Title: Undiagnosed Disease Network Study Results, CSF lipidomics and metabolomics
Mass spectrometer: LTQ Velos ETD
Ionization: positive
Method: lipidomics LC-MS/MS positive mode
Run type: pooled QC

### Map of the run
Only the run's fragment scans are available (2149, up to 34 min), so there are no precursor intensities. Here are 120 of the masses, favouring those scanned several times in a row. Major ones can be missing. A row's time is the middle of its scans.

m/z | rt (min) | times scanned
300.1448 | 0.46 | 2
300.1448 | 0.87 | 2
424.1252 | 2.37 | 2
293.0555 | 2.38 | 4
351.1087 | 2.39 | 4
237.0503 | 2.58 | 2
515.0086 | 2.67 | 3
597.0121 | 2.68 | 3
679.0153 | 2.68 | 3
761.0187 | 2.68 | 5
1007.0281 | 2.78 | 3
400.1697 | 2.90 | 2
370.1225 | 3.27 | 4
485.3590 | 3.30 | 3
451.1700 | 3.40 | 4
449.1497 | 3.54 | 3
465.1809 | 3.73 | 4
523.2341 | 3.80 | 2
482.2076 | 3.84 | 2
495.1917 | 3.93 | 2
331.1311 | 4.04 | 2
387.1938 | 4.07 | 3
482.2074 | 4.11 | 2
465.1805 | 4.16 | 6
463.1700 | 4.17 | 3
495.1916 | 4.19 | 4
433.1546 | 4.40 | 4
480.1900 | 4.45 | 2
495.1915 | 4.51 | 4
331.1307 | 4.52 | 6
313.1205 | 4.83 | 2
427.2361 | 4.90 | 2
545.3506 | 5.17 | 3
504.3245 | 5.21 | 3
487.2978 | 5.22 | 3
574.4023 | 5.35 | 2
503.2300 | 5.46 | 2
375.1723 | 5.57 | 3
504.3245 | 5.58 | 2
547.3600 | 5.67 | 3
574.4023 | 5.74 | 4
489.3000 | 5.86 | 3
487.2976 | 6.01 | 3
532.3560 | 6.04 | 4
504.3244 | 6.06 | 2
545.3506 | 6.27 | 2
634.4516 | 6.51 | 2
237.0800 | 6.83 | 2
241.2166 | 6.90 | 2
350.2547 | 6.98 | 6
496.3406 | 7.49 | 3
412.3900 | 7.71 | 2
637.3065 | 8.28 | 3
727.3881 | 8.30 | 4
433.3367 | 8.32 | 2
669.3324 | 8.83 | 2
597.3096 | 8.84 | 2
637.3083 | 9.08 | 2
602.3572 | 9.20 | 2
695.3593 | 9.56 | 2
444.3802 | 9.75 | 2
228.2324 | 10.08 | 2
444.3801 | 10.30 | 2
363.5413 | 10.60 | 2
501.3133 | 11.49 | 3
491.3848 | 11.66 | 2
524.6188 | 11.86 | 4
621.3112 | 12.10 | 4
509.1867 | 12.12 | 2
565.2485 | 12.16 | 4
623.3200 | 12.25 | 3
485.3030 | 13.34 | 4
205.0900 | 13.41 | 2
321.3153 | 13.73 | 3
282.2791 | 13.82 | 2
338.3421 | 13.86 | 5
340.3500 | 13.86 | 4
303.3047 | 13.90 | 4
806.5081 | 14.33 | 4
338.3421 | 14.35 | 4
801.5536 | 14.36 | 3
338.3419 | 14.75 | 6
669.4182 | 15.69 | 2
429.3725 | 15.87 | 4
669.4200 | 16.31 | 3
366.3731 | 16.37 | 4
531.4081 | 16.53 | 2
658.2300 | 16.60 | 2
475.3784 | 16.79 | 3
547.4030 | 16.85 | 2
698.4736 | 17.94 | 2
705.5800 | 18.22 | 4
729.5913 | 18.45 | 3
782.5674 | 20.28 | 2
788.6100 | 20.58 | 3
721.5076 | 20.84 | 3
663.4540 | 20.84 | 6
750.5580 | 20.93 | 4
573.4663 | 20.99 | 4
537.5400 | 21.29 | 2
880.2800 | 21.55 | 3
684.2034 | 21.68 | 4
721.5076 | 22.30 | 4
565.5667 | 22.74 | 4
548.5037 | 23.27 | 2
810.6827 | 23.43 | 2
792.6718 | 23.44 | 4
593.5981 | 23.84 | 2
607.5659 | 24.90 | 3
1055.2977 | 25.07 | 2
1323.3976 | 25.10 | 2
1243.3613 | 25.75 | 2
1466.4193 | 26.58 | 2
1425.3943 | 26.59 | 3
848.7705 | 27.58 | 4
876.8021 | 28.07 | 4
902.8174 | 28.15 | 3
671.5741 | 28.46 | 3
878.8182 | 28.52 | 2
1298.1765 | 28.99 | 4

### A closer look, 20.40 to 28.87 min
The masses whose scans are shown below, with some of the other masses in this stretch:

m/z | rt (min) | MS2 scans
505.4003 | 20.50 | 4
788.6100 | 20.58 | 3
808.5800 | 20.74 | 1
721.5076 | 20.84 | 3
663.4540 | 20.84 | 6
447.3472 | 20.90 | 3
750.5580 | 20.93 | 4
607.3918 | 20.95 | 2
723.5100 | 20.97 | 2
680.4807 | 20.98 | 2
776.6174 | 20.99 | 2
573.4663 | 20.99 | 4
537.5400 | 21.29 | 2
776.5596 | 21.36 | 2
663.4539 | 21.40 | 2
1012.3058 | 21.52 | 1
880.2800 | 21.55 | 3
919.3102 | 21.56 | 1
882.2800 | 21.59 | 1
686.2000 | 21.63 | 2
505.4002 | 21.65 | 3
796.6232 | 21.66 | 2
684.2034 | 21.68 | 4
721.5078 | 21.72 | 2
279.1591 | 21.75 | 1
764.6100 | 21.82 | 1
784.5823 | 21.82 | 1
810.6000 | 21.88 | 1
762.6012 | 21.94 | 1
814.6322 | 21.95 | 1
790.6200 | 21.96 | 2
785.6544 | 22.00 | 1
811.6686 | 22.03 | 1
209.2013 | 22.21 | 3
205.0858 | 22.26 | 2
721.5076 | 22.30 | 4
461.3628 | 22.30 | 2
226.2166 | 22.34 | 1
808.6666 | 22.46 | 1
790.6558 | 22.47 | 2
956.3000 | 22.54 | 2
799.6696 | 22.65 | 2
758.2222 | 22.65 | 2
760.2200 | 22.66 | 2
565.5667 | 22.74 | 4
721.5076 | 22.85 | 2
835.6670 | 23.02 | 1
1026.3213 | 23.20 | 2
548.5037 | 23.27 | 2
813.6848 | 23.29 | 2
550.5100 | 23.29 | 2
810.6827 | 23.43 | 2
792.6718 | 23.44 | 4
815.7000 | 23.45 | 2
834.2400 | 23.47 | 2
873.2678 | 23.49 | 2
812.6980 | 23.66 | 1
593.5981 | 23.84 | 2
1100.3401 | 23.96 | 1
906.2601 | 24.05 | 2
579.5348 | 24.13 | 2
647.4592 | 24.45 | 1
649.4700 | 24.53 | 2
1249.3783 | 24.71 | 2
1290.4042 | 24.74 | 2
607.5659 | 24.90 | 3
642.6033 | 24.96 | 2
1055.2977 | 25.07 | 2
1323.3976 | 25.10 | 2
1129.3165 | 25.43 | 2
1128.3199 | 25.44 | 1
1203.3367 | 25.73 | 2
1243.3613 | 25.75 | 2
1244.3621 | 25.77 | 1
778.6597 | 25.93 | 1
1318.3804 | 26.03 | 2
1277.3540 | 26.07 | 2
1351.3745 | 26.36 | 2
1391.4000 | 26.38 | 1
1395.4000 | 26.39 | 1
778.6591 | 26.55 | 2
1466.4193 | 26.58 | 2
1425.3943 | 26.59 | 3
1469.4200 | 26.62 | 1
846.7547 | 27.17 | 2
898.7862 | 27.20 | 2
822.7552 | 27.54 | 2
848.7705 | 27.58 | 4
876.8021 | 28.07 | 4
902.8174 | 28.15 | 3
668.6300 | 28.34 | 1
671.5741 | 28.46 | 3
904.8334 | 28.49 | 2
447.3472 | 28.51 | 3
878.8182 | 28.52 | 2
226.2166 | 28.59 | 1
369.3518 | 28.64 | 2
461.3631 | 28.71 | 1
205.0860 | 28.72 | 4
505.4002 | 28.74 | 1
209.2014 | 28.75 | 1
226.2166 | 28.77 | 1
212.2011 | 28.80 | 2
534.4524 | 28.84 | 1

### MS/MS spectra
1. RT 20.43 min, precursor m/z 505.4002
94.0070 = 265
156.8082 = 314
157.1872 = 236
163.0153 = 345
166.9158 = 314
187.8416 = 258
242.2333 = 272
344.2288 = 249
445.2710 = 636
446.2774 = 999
Ion formula probably C30H53N2O4+. This scan alone may not settle the call.

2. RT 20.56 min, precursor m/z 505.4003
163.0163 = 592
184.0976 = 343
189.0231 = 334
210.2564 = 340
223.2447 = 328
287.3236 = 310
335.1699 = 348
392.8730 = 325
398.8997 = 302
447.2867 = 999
Ion formula probably C30H53N2O4+. This scan alone may not settle the call.

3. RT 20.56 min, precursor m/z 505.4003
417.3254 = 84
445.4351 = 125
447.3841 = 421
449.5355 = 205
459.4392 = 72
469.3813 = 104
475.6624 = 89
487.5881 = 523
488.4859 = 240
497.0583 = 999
Ion formula probably C30H53N2O4+. This scan alone may not settle the call.

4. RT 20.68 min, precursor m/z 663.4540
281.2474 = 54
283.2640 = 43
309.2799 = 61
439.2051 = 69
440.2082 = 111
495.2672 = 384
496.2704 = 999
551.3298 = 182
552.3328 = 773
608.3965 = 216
[M+H]+ of C42H63O4P; best candidate, uncertain: Tris(2,4-di-tert-butylphenyl)phosphate, CC(C)(C)c1ccc(OP(=O)(Oc2ccc(C(C)(C)C)cc2C(C)(C)C)Oc2ccc(C(C)(C)C)cc2C(C)(C)C)c(C(C)(C)C)c1.

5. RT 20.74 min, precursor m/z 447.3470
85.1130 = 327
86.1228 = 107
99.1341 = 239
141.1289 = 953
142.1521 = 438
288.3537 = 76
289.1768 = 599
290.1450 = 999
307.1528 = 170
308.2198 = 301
Likely formula C28H46O4 ([M+H]+, ion C28H47O4+). Some main peaks are unassigned, so the spectrum may be mixed.

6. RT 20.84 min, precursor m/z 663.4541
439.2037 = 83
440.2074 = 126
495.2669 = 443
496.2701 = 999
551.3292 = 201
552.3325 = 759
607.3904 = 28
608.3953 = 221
[M+H]+ of C42H63O4P, probably Tris(2,4-di-tert-butylphenyl)phosphate, CC(C)(C)c1ccc(OP(=O)(Oc2ccc(C(C)(C)C)cc2C(C)(C)C)Oc2ccc(C(C)(C)C)cc2C(C)(C)C)c(C(C)(C)C)c1.

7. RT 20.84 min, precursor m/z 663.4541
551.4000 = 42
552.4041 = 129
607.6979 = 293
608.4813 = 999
Ion formula C42H64O4P+; adduct and structure open. This scan alone may not settle the call.

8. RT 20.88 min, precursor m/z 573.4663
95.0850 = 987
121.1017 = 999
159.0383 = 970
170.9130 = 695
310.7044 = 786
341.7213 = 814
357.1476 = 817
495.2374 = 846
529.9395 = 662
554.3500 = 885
Ion formula probably C40H61O2+.

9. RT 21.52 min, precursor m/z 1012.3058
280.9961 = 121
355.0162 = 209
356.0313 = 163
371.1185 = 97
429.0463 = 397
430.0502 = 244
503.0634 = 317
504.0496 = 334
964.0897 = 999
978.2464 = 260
Likely siloxane background ion. This scan alone may not settle the call. (p = 0.93)

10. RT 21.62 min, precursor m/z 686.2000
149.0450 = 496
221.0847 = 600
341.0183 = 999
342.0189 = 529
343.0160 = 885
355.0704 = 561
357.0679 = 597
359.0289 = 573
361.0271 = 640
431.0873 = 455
Low-mass fragments fit 149.0450 C5H9O5+. No confident formula. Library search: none.

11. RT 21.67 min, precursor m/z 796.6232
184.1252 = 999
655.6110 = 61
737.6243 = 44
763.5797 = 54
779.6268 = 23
Likely the lipid PC 38:2 (C46H88NO8P, [M+H-H2O]+). This scan alone may not settle the call. (p = 0.75).
Assigned peaks: m/z 737.6243 C45H86O5P+ loss of CHNO2

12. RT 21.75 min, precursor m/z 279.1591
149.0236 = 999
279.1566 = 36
Likely formula C16H22O4 ([M+H]+, ion C16H23O4+). (p = 0.78). Likely class: Benzene and substituted derivatives.
Assigned peaks: m/z 279.1566 precursor; m/z 149.0236 C8H5O3+
Ranked candidates for C16H22O4 [M+H]+: Dibutyl phthalate, CCCCOC(=O)c1ccccc1C(=O)OCCCC: 30%; Octyl hydrogen phthalate, CCCCCCCCOC(=O)c1ccccc1C(=O)O: 7%; Diisobutyl phthalate, CC(C)COC(=O)c1ccccc1C(=O)OCC(C)C: 7%; not listed: 56%

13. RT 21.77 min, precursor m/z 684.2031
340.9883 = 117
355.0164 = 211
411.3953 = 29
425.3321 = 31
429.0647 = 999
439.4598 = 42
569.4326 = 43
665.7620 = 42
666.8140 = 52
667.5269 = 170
Likely siloxane background ion. This scan alone may not settle the call. (p = 0.93)

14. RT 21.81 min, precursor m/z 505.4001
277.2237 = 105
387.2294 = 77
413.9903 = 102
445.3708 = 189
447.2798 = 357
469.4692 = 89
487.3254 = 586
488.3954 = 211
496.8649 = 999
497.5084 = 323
Ion formula probably C30H53N2O4+. This scan alone may not settle the call.

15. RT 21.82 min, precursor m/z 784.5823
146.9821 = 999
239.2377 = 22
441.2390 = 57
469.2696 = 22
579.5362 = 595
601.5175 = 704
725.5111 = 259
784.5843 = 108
Ion formula probably C42H84NNaO8P+. (p = 0.63). Likely class: Glycerophospholipids.
Assigned peaks: m/z 784.5843 precursor; m/z 725.5111 C39H75NaO8P+ loss of C3H9N; m/z 601.5175 C37H70NaO4+; m/z 579.5362 C37H71O4+; m/z 441.2390 C21H39NaO6P+; m/z 146.9821 C2H5NaO4P+

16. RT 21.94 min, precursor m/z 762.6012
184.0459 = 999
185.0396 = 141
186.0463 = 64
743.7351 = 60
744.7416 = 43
Ion formula probably C42H85NO8P+. This scan alone may not settle the call.

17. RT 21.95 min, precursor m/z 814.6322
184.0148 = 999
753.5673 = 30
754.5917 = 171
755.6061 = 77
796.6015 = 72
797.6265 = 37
Ion formula probably C46H89NO8P+.

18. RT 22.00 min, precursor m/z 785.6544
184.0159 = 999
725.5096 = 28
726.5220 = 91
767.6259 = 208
Likely the lipid SM 40:2;O2 (C45H89N2O6P, [M+H]+). (p = 0.79).
Assigned peaks: m/z 184.0159 C7H7NO3P+

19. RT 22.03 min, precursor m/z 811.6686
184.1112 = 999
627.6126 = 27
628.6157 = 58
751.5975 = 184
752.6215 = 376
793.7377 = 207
Ion formula probably C47H92N2O6P+. This scan alone may not settle the call.

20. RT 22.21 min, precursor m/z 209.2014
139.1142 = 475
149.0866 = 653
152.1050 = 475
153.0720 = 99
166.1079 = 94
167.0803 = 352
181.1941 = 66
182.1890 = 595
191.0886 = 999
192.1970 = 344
Ion formula C13H25N2+; adduct and structure open. This scan alone may not settle the call. Some main peaks are unassigned, so the spectrum may be mixed.

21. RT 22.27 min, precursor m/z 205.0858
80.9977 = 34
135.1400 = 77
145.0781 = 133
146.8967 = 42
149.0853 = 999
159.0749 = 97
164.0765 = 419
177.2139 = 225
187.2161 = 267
Ion formula probably C12H13O3+. This scan alone may not settle the call. Some main peaks are unassigned, so the spectrum may be mixed.

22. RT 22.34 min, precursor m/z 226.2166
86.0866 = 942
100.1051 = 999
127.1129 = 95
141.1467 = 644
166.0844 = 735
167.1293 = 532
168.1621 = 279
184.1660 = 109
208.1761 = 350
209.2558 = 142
Ion formula probably C14H28NO+. This scan alone may not settle the call. Some main peaks are unassigned, so the spectrum may be mixed.

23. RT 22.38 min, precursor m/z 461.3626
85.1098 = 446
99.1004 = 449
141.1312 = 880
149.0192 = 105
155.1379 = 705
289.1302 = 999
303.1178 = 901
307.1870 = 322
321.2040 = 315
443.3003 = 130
Ion formula probably C29H49O4+. This scan alone may not settle the call. Some main peaks are unassigned, so the spectrum may be mixed.

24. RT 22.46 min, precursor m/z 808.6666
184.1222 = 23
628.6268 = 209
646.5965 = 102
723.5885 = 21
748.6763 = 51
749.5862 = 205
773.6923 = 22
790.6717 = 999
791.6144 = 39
Ion formula probably C48H90NO8+. This scan alone may not settle the call.

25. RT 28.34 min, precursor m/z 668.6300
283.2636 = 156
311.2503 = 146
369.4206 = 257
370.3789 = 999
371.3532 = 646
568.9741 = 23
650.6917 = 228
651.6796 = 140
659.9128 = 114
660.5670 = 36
Tentative formulas, best first: C40H82N3O4+, score 0.11. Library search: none.

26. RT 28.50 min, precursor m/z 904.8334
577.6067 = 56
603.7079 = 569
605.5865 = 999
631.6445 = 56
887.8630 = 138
Ion formula probably C57H110NO6+. (p = 0.63).
Assigned peaks: m/z 605.5865 C40H77O3+

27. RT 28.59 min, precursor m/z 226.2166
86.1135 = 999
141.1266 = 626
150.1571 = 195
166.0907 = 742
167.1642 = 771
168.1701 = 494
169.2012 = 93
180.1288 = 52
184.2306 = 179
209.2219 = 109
Ion formula probably C14H28NO+. This scan alone may not settle the call. Some main peaks are unassigned, so the spectrum may be mixed.

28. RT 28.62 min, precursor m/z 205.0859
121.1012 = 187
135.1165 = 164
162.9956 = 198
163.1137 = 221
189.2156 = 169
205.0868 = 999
Ion formula probably C12H13O3+. This scan alone may not settle the call.

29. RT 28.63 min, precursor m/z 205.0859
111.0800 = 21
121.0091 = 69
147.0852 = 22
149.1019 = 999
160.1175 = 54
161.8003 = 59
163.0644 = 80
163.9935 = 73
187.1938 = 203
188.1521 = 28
Ion formula probably C12H13O3+. This scan alone may not settle the call. Some main peaks are unassigned, so the spectrum may be mixed.

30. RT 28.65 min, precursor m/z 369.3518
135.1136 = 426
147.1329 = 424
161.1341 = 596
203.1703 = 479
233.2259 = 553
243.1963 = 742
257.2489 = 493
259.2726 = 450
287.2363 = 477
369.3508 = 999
Ion formula probably C27H45+. This scan alone may not settle the call. Some main peaks are unassigned, so the spectrum may be mixed.

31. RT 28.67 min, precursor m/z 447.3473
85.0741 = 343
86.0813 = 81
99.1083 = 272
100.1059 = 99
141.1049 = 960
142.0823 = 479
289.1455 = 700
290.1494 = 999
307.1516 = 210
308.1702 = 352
Ion formula probably C28H47O4+. This scan alone may not settle the call. Some main peaks are unassigned, so the spectrum may be mixed.

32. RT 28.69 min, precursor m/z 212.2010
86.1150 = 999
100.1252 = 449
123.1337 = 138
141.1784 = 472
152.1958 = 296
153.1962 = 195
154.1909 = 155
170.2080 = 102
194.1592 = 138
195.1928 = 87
Ion formula probably C13H26NO+. Some main peaks are unassigned, so the spectrum may be mixed.

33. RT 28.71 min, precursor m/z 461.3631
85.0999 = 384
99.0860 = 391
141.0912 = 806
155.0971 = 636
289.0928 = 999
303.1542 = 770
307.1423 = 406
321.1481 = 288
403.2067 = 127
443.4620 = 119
Ion formula probably C29H49O4+. This scan alone may not settle the call. Some main peaks are unassigned, so the spectrum may be mixed.

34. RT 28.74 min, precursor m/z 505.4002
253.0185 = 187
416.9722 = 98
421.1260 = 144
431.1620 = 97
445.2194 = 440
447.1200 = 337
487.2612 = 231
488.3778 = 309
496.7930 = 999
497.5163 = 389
Ion formula probably C30H53N2O4+. This scan alone may not settle the call.

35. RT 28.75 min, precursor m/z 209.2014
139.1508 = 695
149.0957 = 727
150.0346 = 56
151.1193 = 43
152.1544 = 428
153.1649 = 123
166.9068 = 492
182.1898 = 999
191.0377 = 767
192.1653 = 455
Ion formula probably C13H25N2+.

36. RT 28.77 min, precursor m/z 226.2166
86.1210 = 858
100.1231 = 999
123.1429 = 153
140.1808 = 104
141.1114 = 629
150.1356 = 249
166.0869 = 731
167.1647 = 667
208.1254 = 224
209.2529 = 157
Ion formula probably C14H28NO+. This scan alone may not settle the call. Some main peaks are unassigned, so the spectrum may be mixed.

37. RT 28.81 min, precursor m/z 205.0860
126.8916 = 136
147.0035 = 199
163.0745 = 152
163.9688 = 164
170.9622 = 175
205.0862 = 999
Ion formula probably C12H13O3+. This scan alone may not settle the call.

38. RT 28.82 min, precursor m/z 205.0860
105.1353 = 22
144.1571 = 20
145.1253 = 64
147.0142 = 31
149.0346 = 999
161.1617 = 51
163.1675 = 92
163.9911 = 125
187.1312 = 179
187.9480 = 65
Ion formula C12H13O3+; adduct and structure open. This scan alone may not settle the call. Some main peaks are unassigned, so the spectrum may be mixed.

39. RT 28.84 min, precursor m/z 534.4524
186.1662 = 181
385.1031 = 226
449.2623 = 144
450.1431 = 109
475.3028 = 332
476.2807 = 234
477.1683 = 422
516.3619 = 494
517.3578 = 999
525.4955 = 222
Ion formula probably C33H60NO4+. This scan alone may not settle the call.

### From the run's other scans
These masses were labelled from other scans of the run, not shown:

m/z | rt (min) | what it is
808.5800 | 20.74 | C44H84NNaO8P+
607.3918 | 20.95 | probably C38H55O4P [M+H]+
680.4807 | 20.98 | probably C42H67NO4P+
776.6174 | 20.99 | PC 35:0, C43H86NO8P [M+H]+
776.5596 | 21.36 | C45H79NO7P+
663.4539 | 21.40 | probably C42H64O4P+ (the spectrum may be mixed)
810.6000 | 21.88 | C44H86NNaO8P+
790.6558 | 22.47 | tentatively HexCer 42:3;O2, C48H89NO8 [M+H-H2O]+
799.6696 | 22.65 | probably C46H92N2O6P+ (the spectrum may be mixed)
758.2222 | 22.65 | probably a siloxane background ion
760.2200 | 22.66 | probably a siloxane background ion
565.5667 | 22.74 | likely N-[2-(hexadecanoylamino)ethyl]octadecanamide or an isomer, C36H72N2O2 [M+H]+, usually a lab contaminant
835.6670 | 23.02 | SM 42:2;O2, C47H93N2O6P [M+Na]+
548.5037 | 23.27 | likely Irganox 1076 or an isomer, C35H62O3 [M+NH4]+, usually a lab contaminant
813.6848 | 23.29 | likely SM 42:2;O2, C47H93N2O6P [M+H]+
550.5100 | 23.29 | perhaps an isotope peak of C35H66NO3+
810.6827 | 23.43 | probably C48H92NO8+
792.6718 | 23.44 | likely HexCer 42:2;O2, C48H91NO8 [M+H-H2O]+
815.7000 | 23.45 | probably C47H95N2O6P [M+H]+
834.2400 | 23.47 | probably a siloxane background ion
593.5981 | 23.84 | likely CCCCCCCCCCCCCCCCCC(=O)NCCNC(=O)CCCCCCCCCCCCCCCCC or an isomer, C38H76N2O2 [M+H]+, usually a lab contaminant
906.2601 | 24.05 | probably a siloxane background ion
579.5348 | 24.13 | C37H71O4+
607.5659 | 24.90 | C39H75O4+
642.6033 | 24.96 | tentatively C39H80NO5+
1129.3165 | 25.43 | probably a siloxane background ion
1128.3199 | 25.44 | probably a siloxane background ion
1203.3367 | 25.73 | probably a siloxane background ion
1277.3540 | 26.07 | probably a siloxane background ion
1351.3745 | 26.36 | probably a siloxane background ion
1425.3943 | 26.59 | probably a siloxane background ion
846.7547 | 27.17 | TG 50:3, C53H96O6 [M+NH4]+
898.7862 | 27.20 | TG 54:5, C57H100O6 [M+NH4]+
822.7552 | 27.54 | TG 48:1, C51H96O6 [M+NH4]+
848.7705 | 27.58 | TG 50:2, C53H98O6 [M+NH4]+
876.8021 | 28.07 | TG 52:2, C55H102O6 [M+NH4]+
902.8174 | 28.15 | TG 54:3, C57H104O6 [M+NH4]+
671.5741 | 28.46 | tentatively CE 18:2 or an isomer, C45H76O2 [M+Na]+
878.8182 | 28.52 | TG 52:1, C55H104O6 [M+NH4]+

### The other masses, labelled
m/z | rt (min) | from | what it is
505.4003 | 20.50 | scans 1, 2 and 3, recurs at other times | tentatively C30H53N2O4+ (perhaps background, or a peak's tail)
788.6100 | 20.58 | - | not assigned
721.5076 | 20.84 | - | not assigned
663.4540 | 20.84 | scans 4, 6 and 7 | likely Tris(2,4-di-tert-butylphenyl)phosphate, C42H63O4P [M+H]+, usually a lab contaminant
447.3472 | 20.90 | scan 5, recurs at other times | probably C28H46O4 [M+H]+ (the spectrum may be mixed) (perhaps background, or a peak's tail)
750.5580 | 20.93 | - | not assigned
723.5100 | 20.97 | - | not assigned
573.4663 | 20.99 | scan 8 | tentatively C40H61O2+
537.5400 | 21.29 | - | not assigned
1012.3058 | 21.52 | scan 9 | probably a siloxane background ion
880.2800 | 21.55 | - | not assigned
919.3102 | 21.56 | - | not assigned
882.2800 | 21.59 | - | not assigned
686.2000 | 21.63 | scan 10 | not assigned
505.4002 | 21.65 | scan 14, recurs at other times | tentatively C30H53N2O4+ (perhaps background, or a peak's tail)
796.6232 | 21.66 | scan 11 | likely PC 38:2, C46H88NO8P [M+H-H2O]+
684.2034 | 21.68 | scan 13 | probably a siloxane background ion
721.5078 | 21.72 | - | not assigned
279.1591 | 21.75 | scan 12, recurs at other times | probably C16H22O4 [M+H]+ (perhaps background, or a peak's tail)
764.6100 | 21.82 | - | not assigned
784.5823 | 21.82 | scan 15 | tentatively C42H84NNaO8P+
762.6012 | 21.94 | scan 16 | tentatively C42H85NO8P+
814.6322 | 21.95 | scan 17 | tentatively C46H89NO8P+
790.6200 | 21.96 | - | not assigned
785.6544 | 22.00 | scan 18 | likely SM 40:2;O2, C45H89N2O6P [M+H]+
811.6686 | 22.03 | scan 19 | tentatively C47H92N2O6P+
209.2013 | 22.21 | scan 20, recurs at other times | probably C13H25N2+ (the spectrum may be mixed) (perhaps background, or a peak's tail)
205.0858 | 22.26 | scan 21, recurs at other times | tentatively C12H13O3+ (the spectrum may be mixed) (perhaps background, or a peak's tail)
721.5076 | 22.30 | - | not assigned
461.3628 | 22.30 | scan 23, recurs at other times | tentatively C29H49O4+ (the spectrum may be mixed) (perhaps background, or a peak's tail)
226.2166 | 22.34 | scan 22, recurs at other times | tentatively C14H28NO+ (the spectrum may be mixed) (perhaps background, or a peak's tail)
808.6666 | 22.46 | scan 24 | tentatively C48H90NO8+
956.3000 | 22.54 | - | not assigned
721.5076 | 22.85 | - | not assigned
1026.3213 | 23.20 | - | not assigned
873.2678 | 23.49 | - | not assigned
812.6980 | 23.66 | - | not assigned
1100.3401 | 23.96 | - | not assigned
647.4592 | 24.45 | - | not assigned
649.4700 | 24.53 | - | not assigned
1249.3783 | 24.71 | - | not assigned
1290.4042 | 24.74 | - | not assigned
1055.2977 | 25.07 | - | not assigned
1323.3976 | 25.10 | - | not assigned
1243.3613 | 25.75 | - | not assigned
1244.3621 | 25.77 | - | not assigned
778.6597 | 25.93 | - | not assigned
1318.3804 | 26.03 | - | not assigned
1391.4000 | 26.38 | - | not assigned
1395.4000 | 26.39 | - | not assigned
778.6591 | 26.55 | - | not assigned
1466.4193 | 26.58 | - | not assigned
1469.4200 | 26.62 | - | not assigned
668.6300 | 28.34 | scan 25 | not assigned
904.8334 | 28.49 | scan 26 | tentatively C57H110NO6+
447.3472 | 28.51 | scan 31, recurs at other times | tentatively C28H47O4+ (the spectrum may be mixed) (perhaps background, or a peak's tail)
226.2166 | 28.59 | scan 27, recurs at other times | tentatively C14H28NO+ (the spectrum may be mixed) (perhaps background, or a peak's tail)
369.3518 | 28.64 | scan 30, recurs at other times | tentatively C27H45+ (the spectrum may be mixed) (perhaps background, or a peak's tail)
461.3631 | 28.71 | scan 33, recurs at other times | tentatively C29H49O4+ (the spectrum may be mixed) (perhaps background, or a peak's tail)
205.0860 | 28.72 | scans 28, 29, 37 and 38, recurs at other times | tentatively C12H13O3+ (perhaps background, or a peak's tail)
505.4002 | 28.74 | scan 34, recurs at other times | tentatively C30H53N2O4+ (perhaps background, or a peak's tail)
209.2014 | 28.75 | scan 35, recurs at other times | tentatively C13H25N2+ (perhaps background, or a peak's tail)
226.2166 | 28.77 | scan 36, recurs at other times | tentatively C14H28NO+ (the spectrum may be mixed) (perhaps background, or a peak's tail)
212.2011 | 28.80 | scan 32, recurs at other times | tentatively C13H26NO+ (the spectrum may be mixed) (perhaps background, or a peak's tail)
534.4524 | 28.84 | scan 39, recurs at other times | tentatively C33H60NO4+ (perhaps background, or a peak's tail)